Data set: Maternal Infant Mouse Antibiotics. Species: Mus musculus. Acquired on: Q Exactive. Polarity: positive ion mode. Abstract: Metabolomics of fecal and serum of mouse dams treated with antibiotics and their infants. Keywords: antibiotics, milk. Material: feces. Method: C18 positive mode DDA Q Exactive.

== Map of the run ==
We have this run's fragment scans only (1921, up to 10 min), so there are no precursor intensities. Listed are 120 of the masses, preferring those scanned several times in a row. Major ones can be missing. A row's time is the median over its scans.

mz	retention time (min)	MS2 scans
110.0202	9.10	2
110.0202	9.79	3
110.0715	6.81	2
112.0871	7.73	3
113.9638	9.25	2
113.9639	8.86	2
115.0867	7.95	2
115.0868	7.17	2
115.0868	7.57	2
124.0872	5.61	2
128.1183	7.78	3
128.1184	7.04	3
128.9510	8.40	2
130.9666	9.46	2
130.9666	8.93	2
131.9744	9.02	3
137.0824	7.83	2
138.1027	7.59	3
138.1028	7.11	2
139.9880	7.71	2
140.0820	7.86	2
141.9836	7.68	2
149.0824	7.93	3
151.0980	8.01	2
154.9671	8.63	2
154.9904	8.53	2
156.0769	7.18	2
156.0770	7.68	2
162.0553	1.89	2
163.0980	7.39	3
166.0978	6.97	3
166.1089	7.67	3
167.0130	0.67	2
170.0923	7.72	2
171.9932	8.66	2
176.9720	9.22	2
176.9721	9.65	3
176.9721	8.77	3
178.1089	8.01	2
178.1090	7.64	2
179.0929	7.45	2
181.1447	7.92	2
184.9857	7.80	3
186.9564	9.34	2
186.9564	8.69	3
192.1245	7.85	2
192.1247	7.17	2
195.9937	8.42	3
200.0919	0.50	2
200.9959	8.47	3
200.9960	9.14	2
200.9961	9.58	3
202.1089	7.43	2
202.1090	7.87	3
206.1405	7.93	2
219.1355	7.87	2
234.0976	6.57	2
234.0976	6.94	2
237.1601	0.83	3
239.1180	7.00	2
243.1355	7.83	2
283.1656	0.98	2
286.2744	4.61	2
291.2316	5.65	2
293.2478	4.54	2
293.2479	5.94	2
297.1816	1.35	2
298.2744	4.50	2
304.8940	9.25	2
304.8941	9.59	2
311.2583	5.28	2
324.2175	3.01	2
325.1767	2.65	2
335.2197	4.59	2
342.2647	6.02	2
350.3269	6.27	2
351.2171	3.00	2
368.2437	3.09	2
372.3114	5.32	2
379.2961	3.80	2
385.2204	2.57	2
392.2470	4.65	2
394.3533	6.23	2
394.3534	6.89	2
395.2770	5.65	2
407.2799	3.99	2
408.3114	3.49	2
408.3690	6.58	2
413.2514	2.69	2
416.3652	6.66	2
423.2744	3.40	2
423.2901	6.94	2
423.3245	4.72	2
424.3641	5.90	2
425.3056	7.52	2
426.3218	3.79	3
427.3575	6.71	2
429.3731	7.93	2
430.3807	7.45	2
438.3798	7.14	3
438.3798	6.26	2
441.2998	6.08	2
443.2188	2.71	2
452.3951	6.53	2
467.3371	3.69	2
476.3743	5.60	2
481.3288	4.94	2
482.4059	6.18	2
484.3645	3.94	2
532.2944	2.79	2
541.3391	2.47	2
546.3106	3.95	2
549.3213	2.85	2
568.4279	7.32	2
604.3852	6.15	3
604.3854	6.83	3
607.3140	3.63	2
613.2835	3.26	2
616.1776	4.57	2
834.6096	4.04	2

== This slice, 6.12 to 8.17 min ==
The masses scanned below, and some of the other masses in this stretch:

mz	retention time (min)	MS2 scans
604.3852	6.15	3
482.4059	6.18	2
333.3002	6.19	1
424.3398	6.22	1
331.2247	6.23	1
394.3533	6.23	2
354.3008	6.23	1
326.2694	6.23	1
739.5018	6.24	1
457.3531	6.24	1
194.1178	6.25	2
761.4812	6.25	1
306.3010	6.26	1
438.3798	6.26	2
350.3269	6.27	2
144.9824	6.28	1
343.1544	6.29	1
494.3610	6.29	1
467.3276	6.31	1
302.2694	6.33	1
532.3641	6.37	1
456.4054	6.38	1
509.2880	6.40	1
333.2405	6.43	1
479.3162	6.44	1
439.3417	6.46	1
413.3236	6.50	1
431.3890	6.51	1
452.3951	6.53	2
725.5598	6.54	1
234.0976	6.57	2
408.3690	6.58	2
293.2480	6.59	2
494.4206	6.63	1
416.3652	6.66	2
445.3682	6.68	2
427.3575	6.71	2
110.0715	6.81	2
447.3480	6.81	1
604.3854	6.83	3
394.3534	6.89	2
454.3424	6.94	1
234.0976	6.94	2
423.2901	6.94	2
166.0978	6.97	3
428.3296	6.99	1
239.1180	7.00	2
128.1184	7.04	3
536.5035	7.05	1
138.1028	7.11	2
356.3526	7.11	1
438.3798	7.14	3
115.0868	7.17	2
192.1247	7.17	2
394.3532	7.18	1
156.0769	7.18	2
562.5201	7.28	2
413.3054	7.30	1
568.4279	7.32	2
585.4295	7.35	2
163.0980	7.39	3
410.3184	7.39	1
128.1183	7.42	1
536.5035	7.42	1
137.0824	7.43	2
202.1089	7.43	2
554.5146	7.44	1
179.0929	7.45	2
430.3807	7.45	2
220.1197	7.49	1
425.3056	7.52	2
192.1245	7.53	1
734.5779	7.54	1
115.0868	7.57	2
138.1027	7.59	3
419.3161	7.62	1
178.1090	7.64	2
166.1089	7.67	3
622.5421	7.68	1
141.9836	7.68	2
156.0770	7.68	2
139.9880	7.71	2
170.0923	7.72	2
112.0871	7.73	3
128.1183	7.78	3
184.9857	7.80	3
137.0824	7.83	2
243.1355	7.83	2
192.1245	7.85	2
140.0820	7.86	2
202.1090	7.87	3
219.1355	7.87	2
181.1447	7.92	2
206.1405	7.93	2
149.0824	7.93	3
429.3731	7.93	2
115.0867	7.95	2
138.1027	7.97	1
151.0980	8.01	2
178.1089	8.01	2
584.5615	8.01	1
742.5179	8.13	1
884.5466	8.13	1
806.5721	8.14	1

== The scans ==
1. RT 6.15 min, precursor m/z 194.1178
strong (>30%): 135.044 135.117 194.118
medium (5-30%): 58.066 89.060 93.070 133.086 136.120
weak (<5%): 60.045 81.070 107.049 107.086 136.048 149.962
Ion formula probably C11H16NO2+.
Assigned peaks:
  194.118 C11H16NO2+ (precursor)
  135.117 C10H15+ (loss of CHNO2)
  135.044 C8H7O2+ (loss of C3H9N)
  107.086 C8H11+ (loss of C3H5NO2)
  93.070 C7H9+
  60.045 C2H6NO+
  58.066 C3H8N+

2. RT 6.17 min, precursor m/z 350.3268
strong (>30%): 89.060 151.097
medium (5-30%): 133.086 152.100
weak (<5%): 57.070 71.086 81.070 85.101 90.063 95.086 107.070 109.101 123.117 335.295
[M+NH4]+ of C19H40O4; a weak lead is 2-[2-(2-tridecoxyethoxy)ethoxy]ethanol, CCCCCCCCCCCCCOCCOCCOCCO or something close to it. Likely class: Organooxygen compounds.
Assigned peaks:
  151.097 C6H15O4+

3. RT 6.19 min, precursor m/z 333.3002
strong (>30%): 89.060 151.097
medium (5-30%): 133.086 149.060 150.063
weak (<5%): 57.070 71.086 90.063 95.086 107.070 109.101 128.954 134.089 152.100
Comes out with scan 2, and together they fit one molecule, C19H40O4, as [M+NH4]+ there and [M+H]+ here. [M+H]+ of C19H40O4; a weak lead is 2-[2-(2-tridecoxyethoxy)ethoxy]ethanol, CCCCCCCCCCCCCOCCOCCOCCO or something close to it. Likely class: Organooxygen compounds.
Assigned peaks:
  151.097 C6H15O4+

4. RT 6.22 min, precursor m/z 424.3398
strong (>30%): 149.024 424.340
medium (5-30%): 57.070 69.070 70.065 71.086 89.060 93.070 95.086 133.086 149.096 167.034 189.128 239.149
Small ions: 149.096 C10H13O+, 133.086 C6H13O3+, 95.086 C7H11+, 93.070 C7H9+, 89.060 C4H9O2+, 71.086 C5H11+, 70.065 C4H8N+, 69.070 C5H9+, 57.070 C4H9+. Possible markers: 133.086 (polyethylene glycol unit), 89.060 (polyethylene glycol unit), 70.065 (proline immonium).

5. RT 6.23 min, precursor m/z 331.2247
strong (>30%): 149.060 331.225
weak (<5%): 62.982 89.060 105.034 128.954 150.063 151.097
Composition C19H32NaO3+; not identified further. Another ion of the same compound would help confirm this.
Assigned peaks:
  331.225 C19H32NaO3+ (precursor)
  149.060 C9H9O2+
  105.034 C7H5O+

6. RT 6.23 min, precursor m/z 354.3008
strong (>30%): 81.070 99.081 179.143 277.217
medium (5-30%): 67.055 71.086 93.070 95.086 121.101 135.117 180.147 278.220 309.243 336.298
A weak lead: FA 20:3;O methyl ester, C21H36O3, [M+NH4]+.
Assigned peaks:
  309.243 C19H33O3+ (loss of C2H7N)
  277.217 C18H29O2+
  179.143 C12H19O+
  135.117 C10H15+
  121.101 C9H13+
  99.081 C6H11O+
  95.086 C7H11+
  93.070 C7H9+
  81.070 C6H9+
  71.086 C5H11+
  67.055 C5H7+

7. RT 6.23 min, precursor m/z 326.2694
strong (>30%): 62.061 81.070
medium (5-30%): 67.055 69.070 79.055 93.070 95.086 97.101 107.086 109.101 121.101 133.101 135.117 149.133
Level 3: related to NAE 18:2, with +O -CH2 (+1.9793 Da). That gives C19H35NO3 ([M+H]+). The link is tentative.
Assigned peaks:
  149.133 C11H17+
  135.117 C10H15+
  133.101 C10H13+
  121.101 C9H13+
  109.101 C8H13+
  107.086 C8H11+
  97.101 C7H13+
  95.086 C7H11+
  93.070 C7H9+
  81.070 C6H9+
  79.055 C6H7+
  69.070 C5H9+
  67.055 C5H7+
  62.061 C2H8NO+

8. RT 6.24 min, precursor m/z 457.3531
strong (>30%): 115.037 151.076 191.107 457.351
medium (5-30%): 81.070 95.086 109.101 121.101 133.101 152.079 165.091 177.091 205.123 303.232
Small ions: 151.076 C9H11O2+, 133.101 C10H13+, 121.101 C9H13+, 109.101 C8H13+, 95.086 C7H11+, 81.070 C6H9+.

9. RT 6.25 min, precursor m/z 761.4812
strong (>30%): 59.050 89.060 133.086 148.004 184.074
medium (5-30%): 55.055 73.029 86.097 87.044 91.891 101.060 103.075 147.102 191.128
Small ions: 147.102 C7H15O3+, 133.086 C6H13O3+, 103.075 C5H11O2+, 101.060 C5H9O2+, 89.060 C4H9O2+, 87.044 C4H7O2+, 86.097 C5H12N+, 73.029 C3H5O2+, 59.050 C3H7O+, 55.055 C4H7+. Possible markers: 133.086 (polyethylene glycol unit), 89.060 (polyethylene glycol unit).

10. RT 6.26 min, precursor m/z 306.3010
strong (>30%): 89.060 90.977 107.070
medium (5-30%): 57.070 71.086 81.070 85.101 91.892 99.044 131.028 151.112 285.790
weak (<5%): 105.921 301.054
Composition C17H40NO3+; not identified further.
Assigned peaks:
  107.070 C4H11O3+
  85.101 C6H13+
  81.070 C6H9+
  71.086 C5H11+
  57.070 C4H9+

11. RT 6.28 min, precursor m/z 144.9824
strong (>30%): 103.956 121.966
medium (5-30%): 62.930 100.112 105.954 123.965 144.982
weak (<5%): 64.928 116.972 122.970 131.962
Reads as inorganic or metal-containing ion.

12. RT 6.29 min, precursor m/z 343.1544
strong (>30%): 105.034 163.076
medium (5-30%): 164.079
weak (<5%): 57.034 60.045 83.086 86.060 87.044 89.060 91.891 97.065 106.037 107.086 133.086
[M+H]+ of C20H22O5; best candidate, uncertain: Di(propylene glycol) dibenzoate, CC(COCC(C)OC(=O)c1ccccc1)OC(=O)c1ccccc1. Likely class: Benzene and substituted derivatives.
Assigned peaks:
  163.076 C10H11O2+
  105.034 C7H5O+
Structure candidates for C20H22O5 [M+H]+, most likely first:
  Di(propylene glycol) dibenzoate, CC(COCC(C)OC(=O)c1ccccc1)OC(=O)c1ccccc1 (61%)
  2-(2-benzoyloxypropoxy)propyl benzoate, CC(COC(=O)c1ccccc1)OCC(C)OC(=O)c1ccccc1 (11%)
  3-(3-benzoyloxypropoxy)propyl benzoate, O=C(OCCCOCCCOC(=O)c1ccccc1)c1ccccc1 (10%)
  2-(1-benzoyloxypropan-2-yloxy)propyl benzoate, CC(COC(=O)c1ccccc1)OC(C)COC(=O)c1ccccc1 (9%)
  none of these (9%)

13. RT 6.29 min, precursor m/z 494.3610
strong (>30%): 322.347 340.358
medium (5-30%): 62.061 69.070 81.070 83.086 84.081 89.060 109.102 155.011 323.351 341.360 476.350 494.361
[M+H]+ of C25H52NO6P. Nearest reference: LPE O-20:1; the fit is partial. (ether lysophosphatidylethanolamine).
Assigned peaks:
  494.361 C25H53NO6P+ (precursor)
  476.350 C25H51NO5P+ (loss of H2O)
  340.358 C22H46NO+
  322.347 C22H44N+
  155.011 C3H8O5P+

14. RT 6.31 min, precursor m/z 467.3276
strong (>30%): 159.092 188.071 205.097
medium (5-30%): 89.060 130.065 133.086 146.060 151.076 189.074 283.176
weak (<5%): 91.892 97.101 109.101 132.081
C29H42N2O3, [M+H]+: FA 18:2 amide of tryptophan or an isomer (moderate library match). (N-acyl amide).
Assigned peaks:
  205.097 C11H13N2O2+
  188.071 C11H10NO2+
  159.092 C10H11N2+
  146.060 C9H8NO+
  132.081 C9H10N+
  130.065 C9H8N+
  109.101 C8H13+

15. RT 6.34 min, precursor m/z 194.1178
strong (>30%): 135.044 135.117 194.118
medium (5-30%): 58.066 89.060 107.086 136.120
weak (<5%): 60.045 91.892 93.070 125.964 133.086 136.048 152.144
Ion formula probably C11H16NO2+.
Assigned peaks:
  194.118 C11H16NO2+ (precursor)
  135.117 C10H15+ (loss of CHNO2)
  135.044 C8H7O2+ (loss of C3H9N)
  107.086 C8H11+ (loss of C3H5NO2)
  93.070 C7H9+
  60.045 C2H6NO+
  58.066 C3H8N+

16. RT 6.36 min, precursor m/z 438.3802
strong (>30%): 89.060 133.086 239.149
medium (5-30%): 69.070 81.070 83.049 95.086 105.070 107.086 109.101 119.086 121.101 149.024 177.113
C23H52NO6+; most likely C23H48O6 as [M+NH4]+. No structure assigned. Likely class: Organooxygen compounds.
Assigned peaks:
  239.149 C10H23O6+
  121.101 C9H13+
  119.086 C9H11+
  109.101 C8H13+
  107.086 C8H11+
  105.070 C8H9+
  95.086 C7H11+
  83.049 C5H7O+
  81.070 C6H9+
  69.070 C5H9+
Structure candidates for C23H48O6 [M+NH4]+, most likely first:
  2-[2-[2-[2-(2-tridecoxyethoxy)ethoxy]ethoxy]ethoxy]ethanol, CCCCCCCCCCCCCOCCOCCOCCOCCOCCO (13%)
  CCCCCCCCCCCC(C)OCCOCCOCCOCCOCCO (in silico) (8%)
  CCCCCCCC(CCCCC)OCCOCCOCCOCCOCCO (3%)
  none of these (76%)

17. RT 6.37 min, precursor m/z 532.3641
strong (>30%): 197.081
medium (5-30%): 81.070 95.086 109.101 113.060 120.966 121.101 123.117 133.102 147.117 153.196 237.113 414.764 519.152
Ion formula probably C31H50NO6+.
Assigned peaks:
  237.113 C13H17O4+
  197.081 C10H13O4+
  147.117 C11H15+
  133.102 C10H13+
  123.117 C9H15+
  121.101 C9H13+
  113.060 C6H9O2+
  109.101 C8H13+
  95.086 C7H11+
  81.070 C6H9+

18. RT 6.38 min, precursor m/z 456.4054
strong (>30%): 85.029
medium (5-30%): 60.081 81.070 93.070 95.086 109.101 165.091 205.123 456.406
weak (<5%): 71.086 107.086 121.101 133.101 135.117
Fragments are those of a acylcarnitine. Mass fits CAR 20:0, C27H53NO4, as [M+H]+.
Assigned peaks:
  456.406 C27H54NO4+ (precursor)
  205.123 C13H17O2+
  165.091 C10H13O2+
  121.101 C9H13+
  109.101 C8H13+
  107.086 C8H11+
  95.086 C7H11+
  93.070 C7H9+
  85.029 C4H5O2+
  81.070 C6H9+
  60.081 C3H10N+

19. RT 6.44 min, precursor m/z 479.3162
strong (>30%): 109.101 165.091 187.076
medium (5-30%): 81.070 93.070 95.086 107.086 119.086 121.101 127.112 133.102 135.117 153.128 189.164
Ion formula probably C31H43O4+. Another ion of the same compound would help confirm this.
Assigned peaks:
  189.164 C14H21+
  187.076 C12H11O2+
  165.091 C10H13O2+
  153.128 C10H17O+
  135.117 C10H15+
  133.102 C10H13+
  127.112 C8H15O+
  121.101 C9H13+
  119.086 C9H11+
  109.101 C8H13+
  107.086 C8H11+
  95.086 C7H11+
  93.070 C7H9+
  81.070 C6H9+

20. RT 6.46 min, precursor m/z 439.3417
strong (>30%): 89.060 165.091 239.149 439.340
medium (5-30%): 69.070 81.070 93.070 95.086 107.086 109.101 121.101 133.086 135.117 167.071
Small ions: 167.071 C9H11O3+, 165.091 C10H13O2+, 135.117 C10H15+, 133.086 C6H13O3+, 121.101 C9H13+, 109.101 C8H13+, 107.086 C8H11+, 95.086 C7H11+, 93.070 C7H9+, 89.060 C4H9O2+, 81.070 C6H9+, 69.070 C5H9+. Possible markers: 133.086 (polyethylene glycol unit), 89.060 (polyethylene glycol unit).

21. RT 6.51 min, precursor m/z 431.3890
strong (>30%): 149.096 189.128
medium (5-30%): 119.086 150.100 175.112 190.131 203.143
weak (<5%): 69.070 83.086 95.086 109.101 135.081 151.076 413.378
Composition C29H51O2+; not identified further.
Assigned peaks:
  203.143 C14H19O+
  189.128 C13H17O+
  175.112 C12H15O+
  151.076 C9H11O2+
  149.096 C10H13O+
  119.086 C9H11+

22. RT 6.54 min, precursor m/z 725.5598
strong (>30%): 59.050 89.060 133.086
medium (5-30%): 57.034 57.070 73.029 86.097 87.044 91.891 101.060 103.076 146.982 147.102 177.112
Small ions: 147.102 C7H15O3+, 133.086 C6H13O3+, 103.076 C5H11O2+, 101.060 C5H9O2+, 89.060 C4H9O2+, 87.044 C4H7O2+, 86.097 C5H12N+, 73.029 C3H5O2+, 59.050 C3H7O+, 57.070 C4H9+, 57.034 C3H5O+. Possible markers: 133.086 (polyethylene glycol unit), 89.060 (polyethylene glycol unit), 86.097 (leucine or isoleucine immonium).

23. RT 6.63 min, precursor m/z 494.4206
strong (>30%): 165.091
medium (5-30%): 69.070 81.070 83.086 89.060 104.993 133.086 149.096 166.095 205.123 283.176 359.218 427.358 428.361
C30H56NO4+; most likely C30H52O4 as [M+NH4]+. No structure assigned. Likely class: Prenol lipids.
Assigned peaks:
  427.358 C29H47O2+
  205.123 C13H17O2+
  165.091 C10H13O2+
  149.096 C10H13O+
  83.086 C6H11+
  81.070 C6H9+
  69.070 C5H9+

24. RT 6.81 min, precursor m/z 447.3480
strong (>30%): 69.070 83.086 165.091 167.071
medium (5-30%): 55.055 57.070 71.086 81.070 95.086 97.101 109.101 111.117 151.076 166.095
Composition C28H47O4+; not identified further.
Assigned peaks:
  167.071 C9H11O3+
  165.091 C10H13O2+
  151.076 C9H11O2+
  111.117 C8H15+
  109.101 C8H13+
  97.101 C7H13+
  95.086 C7H11+
  83.086 C6H11+
  81.070 C6H9+
  71.086 C5H11+
  69.070 C5H9+
  57.070 C4H9+
  55.055 C4H7+

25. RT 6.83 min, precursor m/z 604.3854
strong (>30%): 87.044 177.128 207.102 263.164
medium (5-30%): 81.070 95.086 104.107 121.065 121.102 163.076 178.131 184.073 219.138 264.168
Composition C34H54NO8+; not identified further. Likely class: Benzene and substituted derivatives.
Assigned peaks:
  263.164 C16H23O3+
  219.138 C14H19O2+
  207.102 C12H15O3+
  177.128 C12H17O+
  163.076 C10H11O2+
  121.102 C9H13+
  121.065 C8H9O+
  95.086 C7H11+
  87.044 C4H7O2+
  81.070 C6H9+

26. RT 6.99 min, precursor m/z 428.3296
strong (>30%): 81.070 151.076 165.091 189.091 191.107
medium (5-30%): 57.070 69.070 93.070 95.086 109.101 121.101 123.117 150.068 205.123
Formula candidates: C24H47NO3P+ 0.44. Small ions: 165.091 C10H13O2+, 151.076 C9H11O2+, 123.117 C9H15+, 121.101 C9H13+, 109.101 C8H13+, 95.086 C7H11+, 93.070 C7H9+, 81.070 C6H9+, 69.070 C5H9+, 57.070 C4H9+.

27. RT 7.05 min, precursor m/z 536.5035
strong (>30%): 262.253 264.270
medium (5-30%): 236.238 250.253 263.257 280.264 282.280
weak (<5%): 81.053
Cer 34:2;O2, C34H65NO3, [M+H]+; ceramide by its class-specific fragments.
Assigned peaks:
  282.280 C18H36NO+
  280.264 C18H34NO+
  264.270 C18H34N+
  262.253 C18H32N+
  250.253 C17H32N+
  236.238 C16H30N+

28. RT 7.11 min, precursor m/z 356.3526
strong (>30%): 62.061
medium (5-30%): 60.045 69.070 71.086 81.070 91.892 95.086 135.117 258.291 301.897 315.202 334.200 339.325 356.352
Lipid: NAE 20:0 (C22H45NO2, [M+H]+).
Assigned peaks:
  356.352 C22H46NO2+ (precursor)
  135.117 C10H15+
  95.086 C7H11+
  81.070 C6H9+
  71.086 C5H11+
  69.070 C5H9+
  62.061 C2H8NO+
  60.045 C2H6NO+

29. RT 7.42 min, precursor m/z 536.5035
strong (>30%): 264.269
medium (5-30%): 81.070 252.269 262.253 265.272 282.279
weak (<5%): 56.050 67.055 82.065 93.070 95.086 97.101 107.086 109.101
Cer 18:1;O2/16:1, C34H65NO3, [M+H]+; ceramide by its class-specific fragments.
Assigned peaks:
  282.279 C18H36NO+
  264.269 C18H34N+
  262.253 C18H32N+
  252.269 C17H34N+
  109.101 C8H13+
  95.086 C7H11+
  82.065 C5H8N+
  81.070 C6H9+

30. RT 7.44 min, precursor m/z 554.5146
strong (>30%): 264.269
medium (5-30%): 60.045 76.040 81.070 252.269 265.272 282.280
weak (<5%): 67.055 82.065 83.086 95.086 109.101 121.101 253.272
C34H68NO4+; most likely C34H67NO4 as [M+H]+. No structure assigned.
Assigned peaks:
  282.280 C18H36NO+
  264.269 C18H34N+
  252.269 C17H34N+
  121.101 C9H13+
  95.086 C7H11+
  83.086 C6H11+
  82.065 C5H8N+
  81.070 C6H9+
  76.040 C2H6NO2+
  60.045 C2H6NO+

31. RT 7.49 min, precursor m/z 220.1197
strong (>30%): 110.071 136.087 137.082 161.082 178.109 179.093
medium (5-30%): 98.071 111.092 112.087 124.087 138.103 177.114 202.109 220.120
Ion formula probably C10H14N5O+.
Assigned peaks:
  220.120 C10H14N5O+ (precursor)
  202.109 C10H12N5+ (loss of H2O)
  179.093 C8H11N4O+ (loss of C2H3N)
  178.109 C8H12N5+ (loss of C2H2O)
  161.082 C8H9N4+ (loss of C2H5NO)
  138.103 C7H12N3+ (loss of C3H2N2O)
  137.082 C6H9N4+ (loss of C4H5NO)
  136.087 C7H10N3+ (loss of C3H4N2O)
  124.087 C6H10N3+ (loss of C4H4N2O)
  112.087 C5H10N3+
  111.092 C6H11N2+
  110.071 C5H8N3+
  98.071 C4H8N3+

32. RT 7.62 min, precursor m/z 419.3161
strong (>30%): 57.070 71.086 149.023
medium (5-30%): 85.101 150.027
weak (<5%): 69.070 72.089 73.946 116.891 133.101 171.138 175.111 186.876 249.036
Precursor ion composition C26H43O4+; no structure assigned.
Assigned peaks:
  171.138 C10H19O2+
  149.023 C8H5O3+
  85.101 C6H13+
  71.086 C5H11+
  57.070 C4H9+

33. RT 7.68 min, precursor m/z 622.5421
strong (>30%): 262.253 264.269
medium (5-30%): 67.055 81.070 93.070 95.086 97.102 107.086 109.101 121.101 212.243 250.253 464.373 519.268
Ion formula probably C38H72NO5+.
Assigned peaks:
  464.373 C28H50NO4+
  264.269 C18H34N+
  262.253 C18H32N+
  250.253 C17H32N+
  121.101 C9H13+
  109.101 C8H13+
  107.086 C8H11+
  97.102 C7H13+
  95.086 C7H11+
  93.070 C7H9+
  81.070 C6H9+
  67.055 C5H7+

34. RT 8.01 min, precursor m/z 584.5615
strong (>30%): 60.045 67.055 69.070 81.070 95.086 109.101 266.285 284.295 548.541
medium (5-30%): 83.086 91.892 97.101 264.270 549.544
C36H74NO4+; most likely C36H73NO4 as [M+H]+. No structure assigned. Likely class: Sphingolipids.
Assigned peaks:
  548.541 C36H70NO2+ (loss of 2 H2O)
  284.295 C18H38NO+
  266.285 C18H36N+
  264.270 C18H34N+
  109.101 C8H13+
  97.101 C7H13+
  95.086 C7H11+
  83.086 C6H11+
  81.070 C6H9+
  69.070 C5H9+
  67.055 C5H7+
  60.045 C2H6NO+

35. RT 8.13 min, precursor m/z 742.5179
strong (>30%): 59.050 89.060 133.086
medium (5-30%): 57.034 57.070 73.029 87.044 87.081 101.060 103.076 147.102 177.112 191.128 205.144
Small ions: 147.102 C7H15O3+, 133.086 C6H13O3+, 103.076 C5H11O2+, 101.060 C5H9O2+, 89.060 C4H9O2+, 87.081 C5H11O+, 87.044 C4H7O2+, 73.029 C3H5O2+, 59.050 C3H7O+, 57.070 C4H9+, 57.034 C3H5O+. Possible markers: 133.086 (polyethylene glycol unit), 89.060 (polyethylene glycol unit).

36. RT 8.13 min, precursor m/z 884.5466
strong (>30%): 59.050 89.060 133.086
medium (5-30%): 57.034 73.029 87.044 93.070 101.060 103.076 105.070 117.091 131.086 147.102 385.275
Small ions: 147.102 C7H15O3+, 133.086 C6H13O3+, 131.086 C10H11+, 117.091 C6H13O2+, 105.070 C8H9+, 103.076 C5H11O2+, 101.060 C5H9O2+, 93.070 C7H9+, 89.060 C4H9O2+, 87.044 C4H7O2+, 73.029 C3H5O2+, 59.050 C3H7O+, 57.034 C3H5O+. Possible markers: 133.086 (polyethylene glycol unit), 89.060 (polyethylene glycol unit).

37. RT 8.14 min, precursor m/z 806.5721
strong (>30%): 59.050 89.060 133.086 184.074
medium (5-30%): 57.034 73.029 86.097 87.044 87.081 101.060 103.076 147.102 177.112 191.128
Small ions: 147.102 C7H15O3+, 133.086 C6H13O3+, 103.076 C5H11O2+, 101.060 C5H9O2+, 89.060 C4H9O2+, 87.081 C5H11O+, 87.044 C4H7O2+, 86.097 C5H12N+, 73.029 C3H5O2+, 59.050 C3H7O+, 57.034 C3H5O+. Possible markers: 133.086 (polyethylene glycol unit), 89.060 (polyethylene glycol unit).

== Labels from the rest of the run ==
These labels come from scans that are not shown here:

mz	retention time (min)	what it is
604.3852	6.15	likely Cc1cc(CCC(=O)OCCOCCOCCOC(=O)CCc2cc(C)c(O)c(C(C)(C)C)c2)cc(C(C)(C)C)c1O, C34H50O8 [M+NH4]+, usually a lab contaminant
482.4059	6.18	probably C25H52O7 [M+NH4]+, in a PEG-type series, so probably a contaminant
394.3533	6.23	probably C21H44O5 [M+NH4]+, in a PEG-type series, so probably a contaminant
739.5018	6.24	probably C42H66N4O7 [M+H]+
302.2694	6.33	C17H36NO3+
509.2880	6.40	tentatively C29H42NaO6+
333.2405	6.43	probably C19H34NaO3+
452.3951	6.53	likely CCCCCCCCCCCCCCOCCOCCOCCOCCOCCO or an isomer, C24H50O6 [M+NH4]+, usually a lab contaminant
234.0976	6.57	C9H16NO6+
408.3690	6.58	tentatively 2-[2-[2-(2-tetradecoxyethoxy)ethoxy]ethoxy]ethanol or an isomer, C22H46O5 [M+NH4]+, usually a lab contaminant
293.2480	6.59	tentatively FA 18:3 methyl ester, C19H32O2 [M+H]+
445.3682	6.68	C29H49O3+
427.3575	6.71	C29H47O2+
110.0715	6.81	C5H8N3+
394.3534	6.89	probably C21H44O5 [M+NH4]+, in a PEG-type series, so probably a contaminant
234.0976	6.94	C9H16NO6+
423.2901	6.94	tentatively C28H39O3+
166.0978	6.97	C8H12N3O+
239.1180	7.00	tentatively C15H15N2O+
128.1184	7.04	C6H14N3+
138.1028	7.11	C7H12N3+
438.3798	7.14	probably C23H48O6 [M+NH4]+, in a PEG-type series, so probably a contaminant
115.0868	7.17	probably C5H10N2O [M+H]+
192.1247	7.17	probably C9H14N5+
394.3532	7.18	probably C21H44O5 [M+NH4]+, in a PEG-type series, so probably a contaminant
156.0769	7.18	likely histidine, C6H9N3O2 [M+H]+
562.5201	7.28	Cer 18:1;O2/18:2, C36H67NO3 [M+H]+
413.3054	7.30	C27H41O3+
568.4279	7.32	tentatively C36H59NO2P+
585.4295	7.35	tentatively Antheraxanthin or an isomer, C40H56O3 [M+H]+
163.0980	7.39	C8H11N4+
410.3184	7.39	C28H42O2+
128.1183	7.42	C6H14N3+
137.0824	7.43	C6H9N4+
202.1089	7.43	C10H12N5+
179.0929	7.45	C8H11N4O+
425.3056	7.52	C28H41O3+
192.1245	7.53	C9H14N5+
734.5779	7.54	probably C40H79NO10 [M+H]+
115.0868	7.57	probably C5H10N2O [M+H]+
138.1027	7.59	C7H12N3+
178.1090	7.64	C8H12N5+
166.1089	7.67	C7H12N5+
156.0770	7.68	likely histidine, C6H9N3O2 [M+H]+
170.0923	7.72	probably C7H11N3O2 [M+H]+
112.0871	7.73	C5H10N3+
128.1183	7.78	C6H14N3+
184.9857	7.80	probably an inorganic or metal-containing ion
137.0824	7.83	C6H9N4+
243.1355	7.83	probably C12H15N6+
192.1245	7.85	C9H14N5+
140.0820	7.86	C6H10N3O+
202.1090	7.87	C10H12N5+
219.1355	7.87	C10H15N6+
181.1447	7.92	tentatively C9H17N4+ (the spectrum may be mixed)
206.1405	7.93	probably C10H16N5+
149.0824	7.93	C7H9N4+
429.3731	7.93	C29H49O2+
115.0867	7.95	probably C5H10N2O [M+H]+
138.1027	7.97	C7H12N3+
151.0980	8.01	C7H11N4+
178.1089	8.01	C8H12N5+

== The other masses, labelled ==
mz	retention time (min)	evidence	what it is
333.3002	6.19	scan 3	tentatively 2-[2-(2-tridecoxyethoxy)ethoxy]ethanol or an isomer, C19H40O4 [M+H]+, usually a lab contaminant
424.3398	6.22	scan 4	unlabelled
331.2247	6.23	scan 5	probably C19H32NaO3+
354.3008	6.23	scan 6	tentatively FA 20:3;O methyl ester, C21H36O3 [M+NH4]+
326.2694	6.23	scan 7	probably C19H35NO3 [M+H]+
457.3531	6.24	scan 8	unlabelled
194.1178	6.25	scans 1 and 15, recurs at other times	tentatively C11H16NO2+ (perhaps background, or a peak's tail)
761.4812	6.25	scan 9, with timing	probably [M+Na]+ of the molecule that gives 739.5018 (C42H66N4O7)
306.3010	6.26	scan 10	C17H40NO3+, in a PEG-type series, so probably a contaminant
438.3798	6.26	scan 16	probably C23H48O6 [M+NH4]+, in a PEG-type series, so probably a contaminant
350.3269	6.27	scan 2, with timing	probably [M+NH4]+ of the molecule that gives 333.3002 (tentatively 2-[2-(2-tridecoxyethoxy)ethoxy]ethanol or an isomer), usually a lab contaminant
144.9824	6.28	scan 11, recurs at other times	probably an inorganic or metal-containing ion (perhaps background, or a peak's tail)
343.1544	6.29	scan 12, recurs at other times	tentatively Di(propylene glycol) dibenzoate, C20H22O5 [M+H]+, usually a lab contaminant (perhaps background, or a peak's tail)
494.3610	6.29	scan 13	tentatively LPE O-20:1 or an isomer, C25H52NO6P [M+H]+
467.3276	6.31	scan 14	tentatively FA 18:2 amide of tryptophan or an isomer, C29H42N2O3 [M+H]+
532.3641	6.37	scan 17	tentatively C31H50NO6+
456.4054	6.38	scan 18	CAR 20:0, C27H53NO4 [M+H]+
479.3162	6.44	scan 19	tentatively C31H43O4+
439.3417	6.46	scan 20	unlabelled
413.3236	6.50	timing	probably [M+Na]+ of the molecule that gives 408.3690 (C22H46O5), usually a lab contaminant
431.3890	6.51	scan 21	C29H51O2+
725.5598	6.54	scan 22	unlabelled
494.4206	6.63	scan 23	probably C30H52O4 [M+NH4]+
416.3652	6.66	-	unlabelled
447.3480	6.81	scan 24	C28H47O4+
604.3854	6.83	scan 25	C34H54NO8+
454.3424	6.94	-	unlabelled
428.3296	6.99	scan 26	unlabelled
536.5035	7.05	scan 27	Cer 34:2;O2, C34H65NO3 [M+H]+
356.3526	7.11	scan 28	NAE 20:0, C22H45NO2 [M+H]+
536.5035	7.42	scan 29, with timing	Cer 18:1;O2/16:1, C34H65NO3 [M+H]+, though it may just be [M+H-H2O]+ of the molecule that gives 554.5146 (C34H67NO4)
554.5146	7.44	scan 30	probably C34H67NO4 [M+H]+
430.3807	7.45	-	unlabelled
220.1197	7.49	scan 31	tentatively C10H14N5O+
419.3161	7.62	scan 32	C26H43O4+
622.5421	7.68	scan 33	tentatively C38H72NO5+
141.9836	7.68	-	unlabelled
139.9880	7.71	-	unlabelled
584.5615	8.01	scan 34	probably C36H73NO4 [M+H]+
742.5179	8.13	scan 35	unlabelled
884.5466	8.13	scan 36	unlabelled
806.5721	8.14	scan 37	unlabelled

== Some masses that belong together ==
- At 6.19 min, 2 masses probably come from one molecule, tentatively 2-[2-(2-tridecoxyethoxy)ethoxy]ethanol or an isomer (C19H40O4), usually a lab contaminant: 333.3002 [M+H]+ and 350.3269 [M+NH4]+.
- At 6.24 min, 2 masses probably come from one molecule, C42H66N4O7: 739.5018 [M+H]+ and 761.4812 [M+Na]+.
- At 6.58 min, 2 masses probably come from one molecule, tentatively 2-[2-[2-(2-tetradecoxyethoxy)ethoxy]ethoxy]ethanol or an isomer (C22H46O5), usually a lab contaminant: 408.3690 [M+NH4]+ and 413.3236 [M+Na]+.